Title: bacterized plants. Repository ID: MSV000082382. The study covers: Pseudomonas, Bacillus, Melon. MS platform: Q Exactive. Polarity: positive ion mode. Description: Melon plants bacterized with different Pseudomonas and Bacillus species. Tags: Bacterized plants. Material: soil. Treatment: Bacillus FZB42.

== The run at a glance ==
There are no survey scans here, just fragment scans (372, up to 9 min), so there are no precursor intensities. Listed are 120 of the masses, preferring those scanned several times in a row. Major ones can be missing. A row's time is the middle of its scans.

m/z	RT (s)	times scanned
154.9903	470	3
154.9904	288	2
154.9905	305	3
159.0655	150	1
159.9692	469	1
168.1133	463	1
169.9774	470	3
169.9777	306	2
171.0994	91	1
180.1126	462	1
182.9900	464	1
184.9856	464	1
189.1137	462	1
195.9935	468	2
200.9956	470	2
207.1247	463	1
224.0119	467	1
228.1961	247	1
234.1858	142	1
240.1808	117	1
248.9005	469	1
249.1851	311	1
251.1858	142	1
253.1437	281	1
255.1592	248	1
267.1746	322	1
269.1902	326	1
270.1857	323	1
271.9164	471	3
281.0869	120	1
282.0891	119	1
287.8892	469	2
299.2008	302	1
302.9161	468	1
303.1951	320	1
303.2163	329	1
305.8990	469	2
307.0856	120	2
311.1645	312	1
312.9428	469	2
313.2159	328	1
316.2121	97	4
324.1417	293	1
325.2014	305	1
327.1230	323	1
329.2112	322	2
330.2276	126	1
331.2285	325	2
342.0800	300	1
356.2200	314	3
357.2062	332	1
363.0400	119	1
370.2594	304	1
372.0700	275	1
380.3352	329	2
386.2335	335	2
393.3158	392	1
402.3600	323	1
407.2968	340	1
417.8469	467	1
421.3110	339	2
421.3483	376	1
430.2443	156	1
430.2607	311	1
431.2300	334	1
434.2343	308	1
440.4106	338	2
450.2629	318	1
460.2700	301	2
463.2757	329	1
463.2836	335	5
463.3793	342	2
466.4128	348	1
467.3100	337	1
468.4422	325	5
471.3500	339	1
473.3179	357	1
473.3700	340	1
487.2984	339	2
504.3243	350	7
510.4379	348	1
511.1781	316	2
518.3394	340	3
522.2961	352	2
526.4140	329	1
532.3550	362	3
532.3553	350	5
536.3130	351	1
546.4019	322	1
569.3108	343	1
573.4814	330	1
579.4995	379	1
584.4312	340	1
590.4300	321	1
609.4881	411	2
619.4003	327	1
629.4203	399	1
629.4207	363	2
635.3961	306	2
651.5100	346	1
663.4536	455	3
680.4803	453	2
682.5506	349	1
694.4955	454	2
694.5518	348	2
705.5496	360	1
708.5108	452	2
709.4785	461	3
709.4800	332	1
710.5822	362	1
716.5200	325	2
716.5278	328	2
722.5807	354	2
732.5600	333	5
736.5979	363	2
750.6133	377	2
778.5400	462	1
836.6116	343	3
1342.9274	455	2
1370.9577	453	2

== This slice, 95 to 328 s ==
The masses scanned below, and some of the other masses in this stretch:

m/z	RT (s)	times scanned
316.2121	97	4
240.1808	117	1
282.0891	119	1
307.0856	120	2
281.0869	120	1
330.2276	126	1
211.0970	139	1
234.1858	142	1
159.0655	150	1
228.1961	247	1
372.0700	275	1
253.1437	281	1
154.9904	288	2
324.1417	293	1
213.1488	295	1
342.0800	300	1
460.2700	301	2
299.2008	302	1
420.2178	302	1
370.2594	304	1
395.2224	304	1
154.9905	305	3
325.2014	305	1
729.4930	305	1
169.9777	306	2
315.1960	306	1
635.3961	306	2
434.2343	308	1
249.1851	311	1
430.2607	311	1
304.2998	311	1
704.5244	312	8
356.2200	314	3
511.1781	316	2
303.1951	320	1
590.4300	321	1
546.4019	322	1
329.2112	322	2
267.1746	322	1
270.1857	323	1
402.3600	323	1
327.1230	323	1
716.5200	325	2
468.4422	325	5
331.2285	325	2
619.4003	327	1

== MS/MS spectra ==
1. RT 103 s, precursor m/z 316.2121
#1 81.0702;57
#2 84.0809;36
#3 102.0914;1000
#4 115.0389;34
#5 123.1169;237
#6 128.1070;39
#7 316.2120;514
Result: C16H30NO5+; most likely C16H29NO5 as [M+H]+. No structure assigned. Estimated probability 0.91. Class: Fatty Acyls.
Fragment ions: 81.0702 C6H9+; 102.0914 C5H12NO+; 123.1169 C9H15+; 316.2120 precursor
Ranked candidates for C16H29NO5 [M+H]+: COC(=O)CCC(=O)OCCN1C(C)(C)CC(O)CC1(C)C 0.11; CC1(C)CC(OC(=O)CCCC(=O)O)CC(C)(C)N1CCO (in silico) 0.03; COC(=O)CCC(=O)OC1CC(C)(C)N(CCO)C(C)(C)C1 (in silico) 0.03; something else 0.83

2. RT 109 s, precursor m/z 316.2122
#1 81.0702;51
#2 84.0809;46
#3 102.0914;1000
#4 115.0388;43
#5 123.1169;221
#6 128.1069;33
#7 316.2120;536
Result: C16H30NO5+; most likely C16H29NO5 as [M+H]+. No structure assigned. Estimated probability 0.91. Class: Fatty Acyls.
Fragment ions: 81.0702 C6H9+; 84.0809 C5H10N+; 102.0914 C5H12NO+; 115.0388 C5H7O3+; 123.1169 C9H15+; 316.2120 precursor
Ranked candidates for C16H29NO5 [M+H]+: COC(=O)CCC(=O)OCCN1C(C)(C)CC(O)CC1(C)C 0.11; CC1(C)CC(OC(=O)CCCC(=O)O)CC(C)(C)N1CCO (in silico) 0.03; COC(=O)CCC(=O)OC1CC(C)(C)N(CCO)C(C)(C)C1 (in silico) 0.03; something else 0.83

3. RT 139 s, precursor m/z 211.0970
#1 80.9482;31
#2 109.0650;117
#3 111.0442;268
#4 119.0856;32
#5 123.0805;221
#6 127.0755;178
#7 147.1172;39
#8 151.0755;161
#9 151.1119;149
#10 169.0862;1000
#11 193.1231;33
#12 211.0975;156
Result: C11H15O4+; most likely C11H14O4 as [M+H]+. No structure assigned. Estimated probability 0.86.
Fragment ions: 109.0650 C7H9O+; 111.0442 C6H7O2+; 123.0805 C8H11O+; 127.0755 C7H11O2+; 151.0755 C9H11O2+; 169.0862 C9H13O3+; 211.0975 precursor

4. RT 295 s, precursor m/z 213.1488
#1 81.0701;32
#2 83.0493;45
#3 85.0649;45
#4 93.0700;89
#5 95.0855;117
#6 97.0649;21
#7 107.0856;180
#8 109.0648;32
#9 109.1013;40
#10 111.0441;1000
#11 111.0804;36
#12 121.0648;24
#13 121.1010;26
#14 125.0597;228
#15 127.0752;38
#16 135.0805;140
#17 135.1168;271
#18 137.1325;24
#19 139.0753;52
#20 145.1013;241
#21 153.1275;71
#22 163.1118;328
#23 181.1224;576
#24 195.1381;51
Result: Ion formula C12H21O3+; adduct and structure open. Estimated probability 1.00.
Fragment ions: 83.0493 C5H7O+; 85.0649 C5H9O+; 93.0700 C7H9+; 95.0855 C7H11+; 107.0856 C8H11+; 109.1013 C8H13+; 111.0441 C6H7O2+; 125.0597 C7H9O2+; 135.0805 C9H11O+; 135.1168 C10H15+; 139.0753 C8H11O2+; 145.1013 C11H13+; 153.1275 C10H17O+; 163.1118 C11H15O+; 181.1224 C11H17O2+; 195.1381 C12H19O2+

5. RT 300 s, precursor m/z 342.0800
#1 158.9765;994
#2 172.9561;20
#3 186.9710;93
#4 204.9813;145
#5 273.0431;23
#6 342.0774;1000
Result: C15H17Cl2N3O2, seen as [M+H]+; assigned to Propiconazole, CCCC1COC(Cn2cncn2)(c2ccc(Cl)cc2Cl)O1. Estimated probability 0.95. Class: Benzene and substituted derivatives.
Fragment ions: 158.9765 C7H5Cl2+; 186.9710 C8H5Cl2O+; 204.9813 C8H7Cl2O2+; 342.0774 precursor
Ranked candidates for C15H17Cl2N3O2 [M+H]+: Propiconazole, CCCC1COC(Cn2cncn2)(c2ccc(Cl)cc2Cl)O1 0.95; something else 0.05

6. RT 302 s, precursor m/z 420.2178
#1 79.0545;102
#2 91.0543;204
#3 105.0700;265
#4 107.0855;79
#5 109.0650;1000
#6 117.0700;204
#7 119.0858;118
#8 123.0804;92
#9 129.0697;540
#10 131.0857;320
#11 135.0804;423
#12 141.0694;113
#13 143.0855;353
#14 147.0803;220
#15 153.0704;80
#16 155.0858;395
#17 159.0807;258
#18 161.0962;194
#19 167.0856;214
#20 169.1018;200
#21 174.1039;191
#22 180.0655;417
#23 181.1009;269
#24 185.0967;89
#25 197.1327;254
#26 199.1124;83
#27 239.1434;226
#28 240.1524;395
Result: Ion formula probably C26H30NO4+. Estimated probability 0.56.
Fragment ions: 79.0545 C6H7+; 91.0543 C7H7+; 105.0700 C8H9+; 107.0855 C8H11+; 109.0650 C7H9O+; 117.0700 C9H9+; 119.0858 C9H11+; 123.0804 C8H11O+; 129.0697 C10H9+; 131.0857 C10H11+; 135.0804 C9H11O+; 141.0694 C11H9+; 143.0855 C11H11+; 147.0803 C10H11O+; 153.0704 C12H9+; 155.0858 C12H11+; 159.0807 C11H11O+; 161.0962 C11H13O+; 167.0856 C13H11+; 169.1018 C13H13+; 174.1039 C12H14O+•; 180.0655 C9H10NO3+; 181.1009 C14H13+; 185.0967 C13H13O+; 197.1327 C15H17+; 199.1124 C14H15O+; 239.1434 C17H19O+; 240.1524 C17H20O+•

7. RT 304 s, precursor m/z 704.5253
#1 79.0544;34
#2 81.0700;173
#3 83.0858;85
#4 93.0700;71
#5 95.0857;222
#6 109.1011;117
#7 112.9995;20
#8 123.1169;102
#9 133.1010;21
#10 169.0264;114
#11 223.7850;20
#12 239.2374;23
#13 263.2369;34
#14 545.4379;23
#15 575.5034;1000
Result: Ion formula C38H75NO8P+; adduct and structure open. Estimated probability 1.00. Class: Glycerophospholipids.
Fragment ions: 81.0700 C6H9+; 83.0858 C6H11+; 93.0700 C7H9+; 95.0857 C7H11+; 109.1011 C8H13+; 123.1169 C9H15+; 169.0264 C4H10O5P+; 575.5034 C37H67O4+

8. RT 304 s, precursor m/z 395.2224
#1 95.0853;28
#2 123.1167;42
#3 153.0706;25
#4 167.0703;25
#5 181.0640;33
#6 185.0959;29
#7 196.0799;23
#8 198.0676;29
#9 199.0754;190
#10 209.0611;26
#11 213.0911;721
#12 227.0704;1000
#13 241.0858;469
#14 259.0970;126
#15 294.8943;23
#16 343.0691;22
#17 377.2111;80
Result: Ion formula C25H31O4+; adduct and structure open. Estimated probability 0.99.
Fragment ions: 123.1167 C9H15+; 199.0754 C13H11O2+; 213.0911 C14H13O2+; 227.0704 C14H11O3+; 241.0858 C15H13O3+; 259.0970 C15H15O4+; 377.2111 C25H29O3+

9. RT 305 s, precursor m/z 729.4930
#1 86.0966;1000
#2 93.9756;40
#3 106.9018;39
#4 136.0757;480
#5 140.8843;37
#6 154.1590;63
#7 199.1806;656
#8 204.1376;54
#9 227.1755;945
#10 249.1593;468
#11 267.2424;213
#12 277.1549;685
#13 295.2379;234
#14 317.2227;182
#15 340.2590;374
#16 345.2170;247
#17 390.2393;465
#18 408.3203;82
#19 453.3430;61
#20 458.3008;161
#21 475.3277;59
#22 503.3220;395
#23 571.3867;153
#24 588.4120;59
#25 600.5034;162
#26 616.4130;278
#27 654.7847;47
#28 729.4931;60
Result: C39H65N6O7+; most likely C39H64N6O7 as [M+H]+. No structure assigned. Estimated probability 0.98. Class: Carboxylic acids and derivatives.
Fragment ions: 86.0966 C5H12N+; 136.0757 C8H10NO+; 154.1590 C10H20N+; 199.1806 C11H23N2O+; 204.1376 C13H18NO+; 227.1755 C12H23N2O2+; 249.1593 C14H21N2O2+; 267.2424 C16H31N2O+; 277.1549 C15H21N2O3+; 295.2379 C17H31N2O2+; 317.2227 C19H29N2O2+; 340.2590 C18H34N3O3+; 345.2170 C20H29N2O3+; 390.2393 C21H32N3O4+; 616.4130 C38H54N3O4+; 729.4931 precursor

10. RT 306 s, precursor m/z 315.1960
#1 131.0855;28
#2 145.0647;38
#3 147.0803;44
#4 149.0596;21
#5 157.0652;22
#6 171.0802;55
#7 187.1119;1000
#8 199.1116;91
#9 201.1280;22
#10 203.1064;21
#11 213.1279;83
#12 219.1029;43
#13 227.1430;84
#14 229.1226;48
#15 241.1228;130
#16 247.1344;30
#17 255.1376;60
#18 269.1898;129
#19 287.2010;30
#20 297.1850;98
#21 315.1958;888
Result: Ion formula C20H27O3+; adduct and structure open. Estimated probability 1.00.
Fragment ions: 147.0803 C10H11O+; 171.0802 C12H11O+; 187.1119 C13H15O+; 199.1116 C14H15O+; 213.1279 C15H17O+; 219.1029 C13H15O3+; 227.1430 C16H19O+; 229.1226 C15H17O2+; 241.1228 C16H17O2+; 255.1376 C17H19O2+; 269.1898 C19H25O+; 297.1850 C20H25O2+; 315.1958 precursor

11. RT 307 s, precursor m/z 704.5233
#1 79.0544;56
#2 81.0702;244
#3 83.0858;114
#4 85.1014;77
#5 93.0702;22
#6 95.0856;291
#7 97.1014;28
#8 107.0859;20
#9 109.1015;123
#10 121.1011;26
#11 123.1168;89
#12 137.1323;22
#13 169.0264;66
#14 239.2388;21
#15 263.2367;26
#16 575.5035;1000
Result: Ion formula C38H75NO8P+; adduct and structure open. Estimated probability 1.00. Class: Glycerophospholipids.
Fragment ions: 79.0544 C6H7+; 81.0702 C6H9+; 83.0858 C6H11+; 85.1014 C6H13+; 95.0856 C7H11+; 109.1015 C8H13+; 123.1168 C9H15+; 169.0264 C4H10O5P+; 575.5035 C37H67O4+

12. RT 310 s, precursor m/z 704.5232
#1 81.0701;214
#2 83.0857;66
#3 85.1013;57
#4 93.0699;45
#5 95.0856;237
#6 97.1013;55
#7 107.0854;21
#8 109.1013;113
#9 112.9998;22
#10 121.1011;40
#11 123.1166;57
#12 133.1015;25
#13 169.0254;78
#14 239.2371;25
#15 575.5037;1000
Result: Ion formula C38H75NO8P+; adduct and structure open. Estimated probability 1.00. Class: Glycerophospholipids.
Fragment ions: 81.0701 C6H9+; 83.0857 C6H11+; 85.1013 C6H13+; 93.0699 C7H9+; 95.0856 C7H11+; 97.1013 C7H13+; 109.1013 C8H13+; 123.1166 C9H15+; 169.0254 C4H10O5P+; 575.5037 C37H67O4+

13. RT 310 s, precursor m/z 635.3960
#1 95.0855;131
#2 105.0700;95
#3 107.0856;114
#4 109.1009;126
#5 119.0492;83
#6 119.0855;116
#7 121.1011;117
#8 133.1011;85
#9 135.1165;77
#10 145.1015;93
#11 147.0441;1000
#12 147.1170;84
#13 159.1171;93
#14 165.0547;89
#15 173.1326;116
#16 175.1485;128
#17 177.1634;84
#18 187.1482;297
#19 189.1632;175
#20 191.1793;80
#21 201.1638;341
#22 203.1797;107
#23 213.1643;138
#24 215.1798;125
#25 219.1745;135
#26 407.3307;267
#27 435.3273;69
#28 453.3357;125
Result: C39H55O7+; most likely C39H54O7 as [M+H]+. No structure assigned. Estimated probability 0.97.
Fragment ions: 95.0855 C7H11+; 105.0700 C8H9+; 107.0856 C8H11+; 109.1009 C8H13+; 119.0492 C8H7O+; 119.0855 C9H11+; 121.1011 C9H13+; 133.1011 C10H13+; 135.1165 C10H15+; 145.1015 C11H13+; 147.0441 C9H7O2+; 147.1170 C11H15+; 159.1171 C12H15+; 165.0547 C9H9O3+; 173.1326 C13H17+; 175.1485 C13H19+; 177.1634 C13H21+; 187.1482 C14H19+; 189.1632 C14H21+; 191.1793 C14H23+; 201.1638 C15H21+; 203.1797 C15H23+; 213.1643 C16H21+; 215.1798 C16H23+; 219.1745 C15H23O+; 407.3307 C29H43O+; 435.3273 C30H43O2+; 453.3357 C30H45O3+

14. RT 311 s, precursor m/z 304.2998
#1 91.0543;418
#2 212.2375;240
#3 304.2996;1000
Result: Ion formula C21H38N+; adduct and structure open. Estimated probability 1.00. Class: Benzene and substituted derivatives.
Fragment ions: 91.0543 C7H7+; 212.2375 C14H30N+; 304.2996 precursor

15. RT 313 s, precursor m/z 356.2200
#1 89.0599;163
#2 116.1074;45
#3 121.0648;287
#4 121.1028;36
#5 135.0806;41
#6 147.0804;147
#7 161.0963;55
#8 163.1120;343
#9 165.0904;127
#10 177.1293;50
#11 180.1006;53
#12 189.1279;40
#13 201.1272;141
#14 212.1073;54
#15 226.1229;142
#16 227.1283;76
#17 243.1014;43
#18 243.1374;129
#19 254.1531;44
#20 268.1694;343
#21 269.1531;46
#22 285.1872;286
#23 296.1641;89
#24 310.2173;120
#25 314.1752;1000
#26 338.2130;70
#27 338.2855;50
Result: Ion formula C22H30NO3+; adduct and structure open. Estimated probability 0.95.
Fragment ions: 116.1074 C6H14NO+; 121.0648 C8H9O+; 135.0806 C9H11O+; 147.0804 C10H11O+; 161.0963 C11H13O+; 163.1120 C11H15O+; 165.0904 C10H13O2+; 189.1279 C13H17O+; 201.1272 C14H17O+; 212.1073 C14H14NO+; 226.1229 C15H16NO+; 243.1014 C15H15O3+; 243.1374 C16H19O2+; 254.1531 C17H20NO+; 268.1694 C18H22NO+; 269.1531 C18H21O2+; 285.1872 C19H25O2+; 296.1641 C19H22NO2+; 310.2173 C21H28NO+; 314.1752 C19H24NO3+; 338.2130 C22H28NO2+

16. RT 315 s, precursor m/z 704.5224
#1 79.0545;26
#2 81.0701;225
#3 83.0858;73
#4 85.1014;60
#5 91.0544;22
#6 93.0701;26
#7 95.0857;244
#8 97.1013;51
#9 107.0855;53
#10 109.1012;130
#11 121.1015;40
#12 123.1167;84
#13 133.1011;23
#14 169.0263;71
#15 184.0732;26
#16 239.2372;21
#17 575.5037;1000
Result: Ion formula C38H75NO8P+; adduct and structure open. Estimated probability 1.00. Class: Glycerophospholipids.
Fragment ions: 81.0701 C6H9+; 83.0858 C6H11+; 85.1014 C6H13+; 95.0857 C7H11+; 97.1013 C7H13+; 107.0855 C8H11+; 109.1012 C8H13+; 123.1167 C9H15+; 169.0263 C4H10O5P+; 575.5037 C37H67O4+

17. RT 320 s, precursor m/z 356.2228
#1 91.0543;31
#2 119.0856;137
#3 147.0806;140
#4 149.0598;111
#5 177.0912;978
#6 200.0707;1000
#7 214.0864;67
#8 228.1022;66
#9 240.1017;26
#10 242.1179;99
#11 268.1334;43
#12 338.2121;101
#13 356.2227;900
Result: Ion formula C22H30NO3+; adduct and structure open. Estimated probability 1.00. Class: Pyridines and derivatives.
Fragment ions: 119.0856 C9H11+; 147.0806 C10H11O+; 149.0598 C9H9O2+; 177.0912 C11H13O2+; 200.0707 C12H10NO2+; 214.0864 C13H12NO2+; 228.1022 C14H14NO2+; 242.1179 C15H16NO2+; 268.1334 C17H18NO2+; 338.2121 C22H28NO2+; 356.2227 precursor

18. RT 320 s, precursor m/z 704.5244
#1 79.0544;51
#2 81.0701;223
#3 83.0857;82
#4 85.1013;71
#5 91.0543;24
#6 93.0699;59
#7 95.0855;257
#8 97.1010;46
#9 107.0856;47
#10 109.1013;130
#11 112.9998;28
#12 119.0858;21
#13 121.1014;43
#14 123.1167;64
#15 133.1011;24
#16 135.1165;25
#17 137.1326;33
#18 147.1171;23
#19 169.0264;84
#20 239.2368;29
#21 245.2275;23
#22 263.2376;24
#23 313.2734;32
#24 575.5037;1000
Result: Ion formula C38H75NO8P+; adduct and structure open. Estimated probability 1.00. Class: Glycerophospholipids.
Fragment ions: 79.0544 C6H7+; 81.0701 C6H9+; 83.0857 C6H11+; 85.1013 C6H13+; 93.0699 C7H9+; 95.0855 C7H11+; 97.1010 C7H13+; 107.0856 C8H11+; 109.1013 C8H13+; 121.1014 C9H13+; 123.1167 C9H15+; 169.0264 C4H10O5P+; 575.5037 C37H67O4+

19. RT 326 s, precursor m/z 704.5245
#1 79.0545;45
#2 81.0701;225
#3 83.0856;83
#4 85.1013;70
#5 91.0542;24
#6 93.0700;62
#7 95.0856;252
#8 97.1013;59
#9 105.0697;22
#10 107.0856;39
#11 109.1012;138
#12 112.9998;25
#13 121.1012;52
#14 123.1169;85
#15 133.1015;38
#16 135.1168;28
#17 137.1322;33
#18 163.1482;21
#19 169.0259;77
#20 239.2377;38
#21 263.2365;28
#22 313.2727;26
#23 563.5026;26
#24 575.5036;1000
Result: Ion formula C38H75NO8P+; adduct and structure open. Estimated probability 1.00. Class: Glycerophospholipids.
Fragment ions: 79.0545 C6H7+; 81.0701 C6H9+; 83.0856 C6H11+; 85.1013 C6H13+; 93.0700 C7H9+; 95.0856 C7H11+; 97.1013 C7H13+; 109.1012 C8H13+; 121.1012 C9H13+; 123.1169 C9H15+; 169.0259 C4H10O5P+; 575.5036 C37H67O4+

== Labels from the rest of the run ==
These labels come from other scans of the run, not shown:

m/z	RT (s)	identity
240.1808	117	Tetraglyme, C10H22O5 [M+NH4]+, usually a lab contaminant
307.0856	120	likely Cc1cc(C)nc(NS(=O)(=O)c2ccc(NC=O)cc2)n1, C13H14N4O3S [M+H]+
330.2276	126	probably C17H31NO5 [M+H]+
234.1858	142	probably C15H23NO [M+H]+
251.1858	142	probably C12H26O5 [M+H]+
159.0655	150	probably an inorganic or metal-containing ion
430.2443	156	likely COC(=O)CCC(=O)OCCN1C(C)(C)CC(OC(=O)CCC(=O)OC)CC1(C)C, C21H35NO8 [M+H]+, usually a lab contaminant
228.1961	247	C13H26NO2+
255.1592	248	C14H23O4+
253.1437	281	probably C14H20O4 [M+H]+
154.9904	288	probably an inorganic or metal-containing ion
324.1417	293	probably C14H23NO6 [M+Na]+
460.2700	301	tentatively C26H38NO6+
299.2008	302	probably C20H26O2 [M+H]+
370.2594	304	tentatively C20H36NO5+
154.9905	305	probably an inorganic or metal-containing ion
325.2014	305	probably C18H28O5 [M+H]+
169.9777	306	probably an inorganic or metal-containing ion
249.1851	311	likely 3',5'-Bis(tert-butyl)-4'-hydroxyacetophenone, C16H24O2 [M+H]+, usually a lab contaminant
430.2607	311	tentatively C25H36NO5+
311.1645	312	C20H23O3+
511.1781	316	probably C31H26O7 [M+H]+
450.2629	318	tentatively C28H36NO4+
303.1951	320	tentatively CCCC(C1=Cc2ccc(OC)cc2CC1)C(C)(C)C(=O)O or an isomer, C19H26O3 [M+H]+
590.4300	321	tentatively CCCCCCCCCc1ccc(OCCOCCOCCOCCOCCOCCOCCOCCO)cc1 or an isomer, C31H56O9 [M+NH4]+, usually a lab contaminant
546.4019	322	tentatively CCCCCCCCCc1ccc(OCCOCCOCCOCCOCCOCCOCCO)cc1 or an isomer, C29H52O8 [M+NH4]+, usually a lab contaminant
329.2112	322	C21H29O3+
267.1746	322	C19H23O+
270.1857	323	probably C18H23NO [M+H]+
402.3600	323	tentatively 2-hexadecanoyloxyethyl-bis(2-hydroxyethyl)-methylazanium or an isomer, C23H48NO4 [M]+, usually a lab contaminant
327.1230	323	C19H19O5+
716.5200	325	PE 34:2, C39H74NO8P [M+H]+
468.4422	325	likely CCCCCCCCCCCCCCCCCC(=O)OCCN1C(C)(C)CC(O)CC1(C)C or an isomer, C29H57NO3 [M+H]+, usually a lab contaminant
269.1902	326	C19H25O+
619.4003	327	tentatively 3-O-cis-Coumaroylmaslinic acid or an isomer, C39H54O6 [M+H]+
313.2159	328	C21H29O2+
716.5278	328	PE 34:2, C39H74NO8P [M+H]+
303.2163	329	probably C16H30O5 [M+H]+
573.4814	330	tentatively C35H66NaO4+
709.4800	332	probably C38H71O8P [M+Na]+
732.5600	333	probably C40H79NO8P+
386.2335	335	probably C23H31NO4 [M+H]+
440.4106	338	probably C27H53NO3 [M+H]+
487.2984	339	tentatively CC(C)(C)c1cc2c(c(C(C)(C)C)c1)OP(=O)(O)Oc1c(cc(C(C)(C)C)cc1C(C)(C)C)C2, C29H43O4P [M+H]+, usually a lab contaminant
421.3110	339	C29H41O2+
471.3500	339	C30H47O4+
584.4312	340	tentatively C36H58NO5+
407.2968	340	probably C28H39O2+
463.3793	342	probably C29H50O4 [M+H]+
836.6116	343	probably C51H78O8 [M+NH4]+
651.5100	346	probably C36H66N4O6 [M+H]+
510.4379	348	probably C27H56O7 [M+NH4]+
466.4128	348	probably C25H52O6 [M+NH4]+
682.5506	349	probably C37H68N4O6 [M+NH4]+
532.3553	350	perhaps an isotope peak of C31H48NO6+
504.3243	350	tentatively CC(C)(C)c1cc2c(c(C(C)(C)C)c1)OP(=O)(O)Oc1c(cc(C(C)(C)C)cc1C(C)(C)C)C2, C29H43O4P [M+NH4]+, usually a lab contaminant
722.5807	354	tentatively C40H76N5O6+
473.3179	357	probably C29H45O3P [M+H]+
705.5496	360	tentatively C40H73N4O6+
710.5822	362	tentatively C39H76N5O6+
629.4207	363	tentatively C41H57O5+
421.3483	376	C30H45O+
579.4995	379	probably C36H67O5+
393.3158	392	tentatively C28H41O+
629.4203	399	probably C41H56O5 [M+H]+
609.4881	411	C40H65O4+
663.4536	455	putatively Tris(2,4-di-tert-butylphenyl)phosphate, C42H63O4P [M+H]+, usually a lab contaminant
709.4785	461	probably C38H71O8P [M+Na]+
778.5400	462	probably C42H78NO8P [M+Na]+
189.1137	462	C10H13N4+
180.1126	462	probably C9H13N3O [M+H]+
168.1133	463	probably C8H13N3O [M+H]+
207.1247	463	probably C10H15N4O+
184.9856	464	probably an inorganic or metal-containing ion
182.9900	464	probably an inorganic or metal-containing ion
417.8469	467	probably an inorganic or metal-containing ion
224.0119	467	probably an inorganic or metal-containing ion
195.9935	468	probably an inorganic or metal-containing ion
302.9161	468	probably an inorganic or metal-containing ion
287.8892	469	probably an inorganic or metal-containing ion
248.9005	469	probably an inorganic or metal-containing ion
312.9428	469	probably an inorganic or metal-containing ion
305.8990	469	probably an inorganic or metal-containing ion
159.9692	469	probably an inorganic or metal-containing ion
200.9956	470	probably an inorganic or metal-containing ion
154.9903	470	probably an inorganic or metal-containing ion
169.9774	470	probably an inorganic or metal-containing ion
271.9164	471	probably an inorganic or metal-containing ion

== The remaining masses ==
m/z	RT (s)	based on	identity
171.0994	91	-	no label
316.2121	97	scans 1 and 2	probably C16H29NO5 [M+H]+
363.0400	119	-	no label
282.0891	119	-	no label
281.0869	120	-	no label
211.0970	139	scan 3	probably C11H14O4 [M+H]+
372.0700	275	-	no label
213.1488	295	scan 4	C12H21O3+
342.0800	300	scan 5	Propiconazole, C15H17Cl2N3O2 [M+H]+
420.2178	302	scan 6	tentatively C26H30NO4+
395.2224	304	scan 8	C25H31O4+
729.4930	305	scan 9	probably C39H64N6O7 [M+H]+
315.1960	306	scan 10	C20H27O3+
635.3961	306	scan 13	probably C39H54O7 [M+H]+
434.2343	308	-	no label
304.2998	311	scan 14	C21H38N+
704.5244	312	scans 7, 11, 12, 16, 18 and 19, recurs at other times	C38H75NO8P+ (perhaps background, or a peak's tail)
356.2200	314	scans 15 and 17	C22H30NO3+
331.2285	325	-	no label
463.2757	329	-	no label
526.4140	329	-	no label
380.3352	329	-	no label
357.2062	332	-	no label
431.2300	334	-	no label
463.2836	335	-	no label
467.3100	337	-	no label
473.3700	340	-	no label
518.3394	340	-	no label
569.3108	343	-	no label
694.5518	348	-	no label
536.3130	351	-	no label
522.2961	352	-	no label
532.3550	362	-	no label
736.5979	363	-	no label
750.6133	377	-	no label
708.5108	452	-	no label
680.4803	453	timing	probably [M+NH4]+ of the molecule that gives 663.4536 (putatively Tris(2,4-di-tert-butylphenyl)phosphate), usually a lab contaminant
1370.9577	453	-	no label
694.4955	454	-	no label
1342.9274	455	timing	probably [2M+NH4]+ of the molecule that gives 663.4536 (putatively Tris(2,4-di-tert-butylphenyl)phosphate), usually a lab contaminant

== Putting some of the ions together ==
- At 455 s, 3 masses probably come from one molecule, putatively Tris(2,4-di-tert-butylphenyl)phosphate (C42H63O4P), usually a lab contaminant: 663.4536 [M+H]+, 680.4803 [M+NH4]+ and 1342.9274 [2M+NH4]+.